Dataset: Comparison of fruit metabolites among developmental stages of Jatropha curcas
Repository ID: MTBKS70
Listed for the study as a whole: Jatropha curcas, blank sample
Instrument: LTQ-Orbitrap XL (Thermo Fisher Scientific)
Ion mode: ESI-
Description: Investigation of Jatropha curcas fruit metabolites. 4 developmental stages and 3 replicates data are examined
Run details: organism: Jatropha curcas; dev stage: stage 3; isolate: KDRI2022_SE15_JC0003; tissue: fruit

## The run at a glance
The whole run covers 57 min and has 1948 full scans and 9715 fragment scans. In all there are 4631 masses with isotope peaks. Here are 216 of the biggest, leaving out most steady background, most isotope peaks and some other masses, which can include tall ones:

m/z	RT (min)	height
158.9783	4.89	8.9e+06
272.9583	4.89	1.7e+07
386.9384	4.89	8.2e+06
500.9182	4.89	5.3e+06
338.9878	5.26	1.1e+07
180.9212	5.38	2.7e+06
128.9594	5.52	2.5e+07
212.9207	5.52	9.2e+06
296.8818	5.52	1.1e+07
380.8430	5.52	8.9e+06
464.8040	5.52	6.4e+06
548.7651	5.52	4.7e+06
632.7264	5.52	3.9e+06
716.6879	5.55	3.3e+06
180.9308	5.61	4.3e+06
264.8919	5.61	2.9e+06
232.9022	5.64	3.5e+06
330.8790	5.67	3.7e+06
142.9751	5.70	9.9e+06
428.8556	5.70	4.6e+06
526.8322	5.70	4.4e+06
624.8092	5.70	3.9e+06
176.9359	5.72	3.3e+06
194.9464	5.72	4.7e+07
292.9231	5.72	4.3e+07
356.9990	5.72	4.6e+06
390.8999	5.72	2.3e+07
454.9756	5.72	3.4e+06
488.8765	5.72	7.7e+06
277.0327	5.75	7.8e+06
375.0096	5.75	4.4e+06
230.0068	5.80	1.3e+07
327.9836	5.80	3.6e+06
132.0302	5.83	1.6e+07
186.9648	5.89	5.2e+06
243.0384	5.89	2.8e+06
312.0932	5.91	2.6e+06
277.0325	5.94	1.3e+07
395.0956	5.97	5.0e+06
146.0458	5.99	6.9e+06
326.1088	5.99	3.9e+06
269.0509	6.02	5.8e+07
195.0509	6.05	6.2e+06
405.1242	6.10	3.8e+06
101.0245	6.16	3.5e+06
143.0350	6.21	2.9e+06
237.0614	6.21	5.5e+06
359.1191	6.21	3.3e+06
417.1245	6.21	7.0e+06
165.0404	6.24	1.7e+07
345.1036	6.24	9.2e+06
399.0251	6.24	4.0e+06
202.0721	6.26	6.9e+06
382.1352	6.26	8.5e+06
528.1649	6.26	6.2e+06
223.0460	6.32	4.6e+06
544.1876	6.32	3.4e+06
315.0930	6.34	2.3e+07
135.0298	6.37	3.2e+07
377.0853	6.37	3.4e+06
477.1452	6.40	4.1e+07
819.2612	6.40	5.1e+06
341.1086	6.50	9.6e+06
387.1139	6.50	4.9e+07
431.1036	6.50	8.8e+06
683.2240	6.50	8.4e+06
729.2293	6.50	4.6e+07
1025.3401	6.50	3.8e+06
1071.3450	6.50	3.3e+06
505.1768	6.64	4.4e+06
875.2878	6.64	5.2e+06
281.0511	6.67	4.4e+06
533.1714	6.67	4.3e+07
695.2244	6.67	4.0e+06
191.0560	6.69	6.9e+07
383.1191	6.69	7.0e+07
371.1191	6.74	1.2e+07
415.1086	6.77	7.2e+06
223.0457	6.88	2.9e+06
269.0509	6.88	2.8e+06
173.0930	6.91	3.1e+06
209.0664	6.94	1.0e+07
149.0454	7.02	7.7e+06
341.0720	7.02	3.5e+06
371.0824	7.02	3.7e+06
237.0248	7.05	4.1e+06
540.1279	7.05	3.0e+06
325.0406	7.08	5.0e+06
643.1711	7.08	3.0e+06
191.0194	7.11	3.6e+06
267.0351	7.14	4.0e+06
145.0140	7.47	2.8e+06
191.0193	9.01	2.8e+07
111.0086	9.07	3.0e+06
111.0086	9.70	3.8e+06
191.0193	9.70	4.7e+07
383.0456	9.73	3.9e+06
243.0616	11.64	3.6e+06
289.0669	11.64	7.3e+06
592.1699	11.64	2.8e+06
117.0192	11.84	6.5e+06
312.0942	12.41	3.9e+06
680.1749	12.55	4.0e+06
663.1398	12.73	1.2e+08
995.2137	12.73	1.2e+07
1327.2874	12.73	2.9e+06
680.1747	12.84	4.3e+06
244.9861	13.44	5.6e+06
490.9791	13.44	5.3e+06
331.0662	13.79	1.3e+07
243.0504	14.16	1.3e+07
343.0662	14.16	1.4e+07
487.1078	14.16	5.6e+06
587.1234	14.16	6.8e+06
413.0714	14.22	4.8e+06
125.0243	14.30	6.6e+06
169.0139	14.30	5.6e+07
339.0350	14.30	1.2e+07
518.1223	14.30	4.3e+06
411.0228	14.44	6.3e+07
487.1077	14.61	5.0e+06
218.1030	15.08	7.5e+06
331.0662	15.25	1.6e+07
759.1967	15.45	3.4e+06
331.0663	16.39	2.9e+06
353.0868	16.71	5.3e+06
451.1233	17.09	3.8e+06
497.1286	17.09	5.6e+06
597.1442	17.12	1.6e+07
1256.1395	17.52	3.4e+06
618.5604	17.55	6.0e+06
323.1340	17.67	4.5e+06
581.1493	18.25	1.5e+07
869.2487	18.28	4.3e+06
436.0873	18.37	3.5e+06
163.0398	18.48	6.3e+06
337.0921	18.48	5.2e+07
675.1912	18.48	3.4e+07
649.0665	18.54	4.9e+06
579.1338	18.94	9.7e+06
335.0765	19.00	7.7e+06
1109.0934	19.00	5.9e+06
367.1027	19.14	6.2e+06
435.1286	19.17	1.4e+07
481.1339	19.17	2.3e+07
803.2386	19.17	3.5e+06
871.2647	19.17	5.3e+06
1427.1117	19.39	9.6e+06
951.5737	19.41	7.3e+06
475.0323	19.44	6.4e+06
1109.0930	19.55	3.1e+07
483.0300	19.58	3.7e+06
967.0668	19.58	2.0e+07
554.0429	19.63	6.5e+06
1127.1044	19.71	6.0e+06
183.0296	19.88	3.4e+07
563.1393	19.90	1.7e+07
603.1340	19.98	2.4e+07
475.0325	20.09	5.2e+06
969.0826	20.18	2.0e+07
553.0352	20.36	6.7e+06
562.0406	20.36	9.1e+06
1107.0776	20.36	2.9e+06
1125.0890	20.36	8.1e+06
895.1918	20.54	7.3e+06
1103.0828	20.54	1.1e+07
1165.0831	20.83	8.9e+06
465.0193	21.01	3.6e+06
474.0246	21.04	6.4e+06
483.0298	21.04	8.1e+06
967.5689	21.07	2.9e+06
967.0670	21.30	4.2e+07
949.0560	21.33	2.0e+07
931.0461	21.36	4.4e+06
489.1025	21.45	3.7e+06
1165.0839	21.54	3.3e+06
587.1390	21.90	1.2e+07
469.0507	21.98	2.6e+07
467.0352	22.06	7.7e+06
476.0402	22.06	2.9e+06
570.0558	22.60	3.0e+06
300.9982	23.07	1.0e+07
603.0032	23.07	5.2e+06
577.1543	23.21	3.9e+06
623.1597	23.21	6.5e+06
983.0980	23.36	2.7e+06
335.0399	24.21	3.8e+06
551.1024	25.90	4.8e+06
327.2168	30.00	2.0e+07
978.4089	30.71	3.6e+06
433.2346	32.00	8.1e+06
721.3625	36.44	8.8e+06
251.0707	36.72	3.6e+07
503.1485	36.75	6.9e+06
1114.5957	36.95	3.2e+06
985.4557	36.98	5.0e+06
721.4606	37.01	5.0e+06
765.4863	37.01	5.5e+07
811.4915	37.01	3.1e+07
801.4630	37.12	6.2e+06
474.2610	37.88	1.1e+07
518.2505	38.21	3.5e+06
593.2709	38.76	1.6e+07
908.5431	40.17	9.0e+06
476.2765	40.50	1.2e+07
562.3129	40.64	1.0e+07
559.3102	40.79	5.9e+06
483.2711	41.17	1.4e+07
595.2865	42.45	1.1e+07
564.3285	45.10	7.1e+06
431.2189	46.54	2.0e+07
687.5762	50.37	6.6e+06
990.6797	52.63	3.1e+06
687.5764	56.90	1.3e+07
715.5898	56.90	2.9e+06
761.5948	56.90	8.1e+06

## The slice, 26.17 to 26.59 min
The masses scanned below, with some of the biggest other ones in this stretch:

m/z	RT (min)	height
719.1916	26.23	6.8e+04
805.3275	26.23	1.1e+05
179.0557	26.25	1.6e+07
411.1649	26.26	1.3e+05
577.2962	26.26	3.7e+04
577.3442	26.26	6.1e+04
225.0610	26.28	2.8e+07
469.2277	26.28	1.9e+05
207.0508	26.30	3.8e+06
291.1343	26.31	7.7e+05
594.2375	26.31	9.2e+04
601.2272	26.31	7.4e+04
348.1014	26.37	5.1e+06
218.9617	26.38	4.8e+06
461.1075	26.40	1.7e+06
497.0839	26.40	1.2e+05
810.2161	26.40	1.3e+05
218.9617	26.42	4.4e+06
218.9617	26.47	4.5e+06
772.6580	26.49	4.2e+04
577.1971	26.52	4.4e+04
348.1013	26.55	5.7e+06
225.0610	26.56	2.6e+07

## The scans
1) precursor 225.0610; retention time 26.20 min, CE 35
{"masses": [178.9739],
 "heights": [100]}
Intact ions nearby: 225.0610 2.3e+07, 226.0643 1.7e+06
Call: Ion formula probably C7H13O8-. A better scan would help confirm this. Some main peaks are unassigned, so the spectrum may be mixed.

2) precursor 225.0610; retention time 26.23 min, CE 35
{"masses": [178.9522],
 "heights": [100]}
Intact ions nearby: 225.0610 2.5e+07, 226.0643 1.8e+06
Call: Ion formula probably C7H13O8-. A better scan would help confirm this. Some main peaks are unassigned, so the spectrum may be mixed.

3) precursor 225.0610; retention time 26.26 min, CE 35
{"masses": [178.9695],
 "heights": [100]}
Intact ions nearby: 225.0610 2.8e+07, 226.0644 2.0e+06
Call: Ion formula probably C7H13O8-. A better scan would help confirm this. Some main peaks are unassigned, so the spectrum may be mixed.

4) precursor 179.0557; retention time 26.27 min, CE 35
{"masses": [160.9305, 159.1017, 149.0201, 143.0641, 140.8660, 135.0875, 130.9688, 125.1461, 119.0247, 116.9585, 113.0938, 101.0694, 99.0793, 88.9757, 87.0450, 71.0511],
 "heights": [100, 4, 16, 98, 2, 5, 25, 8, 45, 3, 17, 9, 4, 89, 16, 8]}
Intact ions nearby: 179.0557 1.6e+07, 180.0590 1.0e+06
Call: Ion formula probably C6H11O6-. Another ion of the same compound would help confirm this. Some main peaks are unassigned, so the spectrum may be mixed.

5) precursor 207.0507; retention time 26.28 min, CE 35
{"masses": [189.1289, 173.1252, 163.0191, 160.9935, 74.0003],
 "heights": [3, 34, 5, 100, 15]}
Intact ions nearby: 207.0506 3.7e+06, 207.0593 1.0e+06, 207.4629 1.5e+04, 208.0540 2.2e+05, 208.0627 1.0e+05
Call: Ion formula probably C7H11O7-. Another ion of the same compound would help confirm this. Some main peaks are unassigned, so the spectrum may be mixed.

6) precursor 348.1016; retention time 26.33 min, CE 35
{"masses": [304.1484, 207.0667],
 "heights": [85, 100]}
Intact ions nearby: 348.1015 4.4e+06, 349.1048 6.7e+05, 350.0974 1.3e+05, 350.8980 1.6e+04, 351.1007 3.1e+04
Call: [M-H]- of C16H19N3O4S; a weak lead is Ampicillin, CC1(C)SC2C(NC(=O)C(N)c3ccccc3)C(=O)N2C1C(=O)O or something close to it. A better scan would help confirm this.
Peaks: 207.0667: C11H11O4-

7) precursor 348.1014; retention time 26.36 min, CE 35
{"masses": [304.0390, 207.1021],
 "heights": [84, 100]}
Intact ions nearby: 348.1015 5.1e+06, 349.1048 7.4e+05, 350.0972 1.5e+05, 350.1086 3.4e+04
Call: [M-H]- of C16H19N3O4S; a weak lead is Ampicillin, CC1(C)SC2C(NC(=O)C(N)c3ccccc3)C(=O)N2C1C(=O)O or something close to it. A better scan would help confirm this.
Peaks: 304.0390: C13H10N3O4S- (loss of C3H8) | 207.1021: C12H15O3-

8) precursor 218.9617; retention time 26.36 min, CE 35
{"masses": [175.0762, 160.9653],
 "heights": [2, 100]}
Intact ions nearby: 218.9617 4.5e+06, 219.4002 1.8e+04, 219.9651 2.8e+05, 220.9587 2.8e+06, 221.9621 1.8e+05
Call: Ion formula probably C8H5Cl2O3-. Some main peaks are unassigned, so the spectrum may be mixed.

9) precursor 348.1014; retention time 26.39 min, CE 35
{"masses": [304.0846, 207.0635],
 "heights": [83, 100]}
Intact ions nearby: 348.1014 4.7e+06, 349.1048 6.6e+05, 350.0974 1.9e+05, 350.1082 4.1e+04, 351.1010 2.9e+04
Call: [M-H]- of C16H19N3O4S; a weak lead is Ampicillin, CC1(C)SC2C(NC(=O)C(N)c3ccccc3)C(=O)N2C1C(=O)O or something close to it. A better scan would help confirm this.

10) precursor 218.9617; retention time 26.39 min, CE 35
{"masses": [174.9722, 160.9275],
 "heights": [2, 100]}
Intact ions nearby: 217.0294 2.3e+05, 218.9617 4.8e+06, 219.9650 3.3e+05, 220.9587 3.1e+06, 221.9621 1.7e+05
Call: Ion formula probably C8H5Cl2O3-. A better scan would help confirm this. Some main peaks are unassigned, so the spectrum may be mixed.

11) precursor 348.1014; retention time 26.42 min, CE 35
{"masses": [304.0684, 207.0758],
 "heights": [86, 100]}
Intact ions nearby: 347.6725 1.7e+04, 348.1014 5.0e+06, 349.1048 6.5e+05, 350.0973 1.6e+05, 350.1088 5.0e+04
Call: [M-H]- of C16H19N3O4S; a weak lead is Ampicillin, CC1(C)SC2C(NC(=O)C(N)c3ccccc3)C(=O)N2C1C(=O)O or something close to it. A better scan would help confirm this.
Peaks: 207.0758: C10H11N2O3-

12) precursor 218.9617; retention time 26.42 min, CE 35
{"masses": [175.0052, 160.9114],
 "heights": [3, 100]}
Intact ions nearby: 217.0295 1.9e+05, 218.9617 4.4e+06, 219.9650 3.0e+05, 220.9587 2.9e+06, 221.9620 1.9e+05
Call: Ion formula probably C8H5Cl2O3-. A better scan would help confirm this. Some main peaks are unassigned, so the spectrum may be mixed.

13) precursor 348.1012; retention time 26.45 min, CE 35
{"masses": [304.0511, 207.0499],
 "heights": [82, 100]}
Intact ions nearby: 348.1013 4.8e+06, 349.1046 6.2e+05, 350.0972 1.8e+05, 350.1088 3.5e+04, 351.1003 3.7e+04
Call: [M-H]- of C16H19N3O4S; a weak lead is Ampicillin, CC1(C)SC2C(NC(=O)C(N)c3ccccc3)C(=O)N2C1C(=O)O or something close to it. A better scan would help confirm this.
Peaks: 207.0499: C11H11O2S-

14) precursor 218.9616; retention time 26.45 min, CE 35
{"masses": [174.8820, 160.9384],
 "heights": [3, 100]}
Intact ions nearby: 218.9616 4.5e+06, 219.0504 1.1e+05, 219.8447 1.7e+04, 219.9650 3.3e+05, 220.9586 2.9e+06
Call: Ion formula C8H5Cl2O3-; adduct and structure open. A better scan would help confirm this. Some main peaks are unassigned, so the spectrum may be mixed.

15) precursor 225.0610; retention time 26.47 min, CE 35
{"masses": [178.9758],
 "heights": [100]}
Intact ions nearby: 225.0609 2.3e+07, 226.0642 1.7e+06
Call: Ion formula probably C7H13O8-. A better scan would help confirm this. Some main peaks are unassigned, so the spectrum may be mixed.

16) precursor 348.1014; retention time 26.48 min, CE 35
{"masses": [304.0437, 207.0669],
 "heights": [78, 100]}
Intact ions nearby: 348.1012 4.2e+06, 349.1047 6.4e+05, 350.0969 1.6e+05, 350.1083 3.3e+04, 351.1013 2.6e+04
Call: [M-H]- of C16H19N3O4S; a weak lead is Ampicillin, CC1(C)SC2C(NC(=O)C(N)c3ccccc3)C(=O)N2C1C(=O)O or something close to it. A better scan would help confirm this.
Peaks: 207.0669: C11H11O4-

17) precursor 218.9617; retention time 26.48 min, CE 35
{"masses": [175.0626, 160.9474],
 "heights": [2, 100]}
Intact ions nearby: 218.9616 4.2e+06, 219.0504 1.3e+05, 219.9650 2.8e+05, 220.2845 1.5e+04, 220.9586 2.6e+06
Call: Ion formula probably C8H5Cl2O3-. A better scan would help confirm this. Some main peaks are unassigned, so the spectrum may be mixed.

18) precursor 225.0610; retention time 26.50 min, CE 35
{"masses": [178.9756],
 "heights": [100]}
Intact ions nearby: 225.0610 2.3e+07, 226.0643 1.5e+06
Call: Ion formula probably C7H13O8-. A better scan would help confirm this. Some main peaks are unassigned, so the spectrum may be mixed.

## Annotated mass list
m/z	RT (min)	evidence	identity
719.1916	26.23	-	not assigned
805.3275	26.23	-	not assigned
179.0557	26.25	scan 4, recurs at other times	tentatively C6H11O6- (the spectrum may be mixed) (perhaps background, or a peak's tail)
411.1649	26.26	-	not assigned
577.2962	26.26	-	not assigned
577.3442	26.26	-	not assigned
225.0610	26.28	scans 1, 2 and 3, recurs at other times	tentatively C7H13O8- (the spectrum may be mixed) (perhaps background, or a peak's tail)
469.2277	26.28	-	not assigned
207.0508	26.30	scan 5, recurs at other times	tentatively C7H11O7- (the spectrum may be mixed) (perhaps background, or a peak's tail)
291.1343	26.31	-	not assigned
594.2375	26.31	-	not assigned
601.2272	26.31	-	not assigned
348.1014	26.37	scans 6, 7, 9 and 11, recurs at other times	tentatively Ampicillin or an isomer, C16H19N3O4S [M-H]- (perhaps background, or a peak's tail)
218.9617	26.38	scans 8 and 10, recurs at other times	tentatively C8H5Cl2O3- (the spectrum may be mixed) (perhaps background, or a peak's tail)
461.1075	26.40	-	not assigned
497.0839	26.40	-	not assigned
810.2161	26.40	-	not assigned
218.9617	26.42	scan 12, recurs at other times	tentatively C8H5Cl2O3- (the spectrum may be mixed) (perhaps background, or a peak's tail)
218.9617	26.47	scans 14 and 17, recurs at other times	probably C8H5Cl2O3- (the spectrum may be mixed) (perhaps background, or a peak's tail)
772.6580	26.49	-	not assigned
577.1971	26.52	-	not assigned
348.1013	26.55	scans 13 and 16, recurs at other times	tentatively Ampicillin or an isomer, C16H19N3O4S [M-H]- (perhaps background, or a peak's tail)
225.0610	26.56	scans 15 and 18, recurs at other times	tentatively C7H13O8- (the spectrum may be mixed) (perhaps background, or a peak's tail)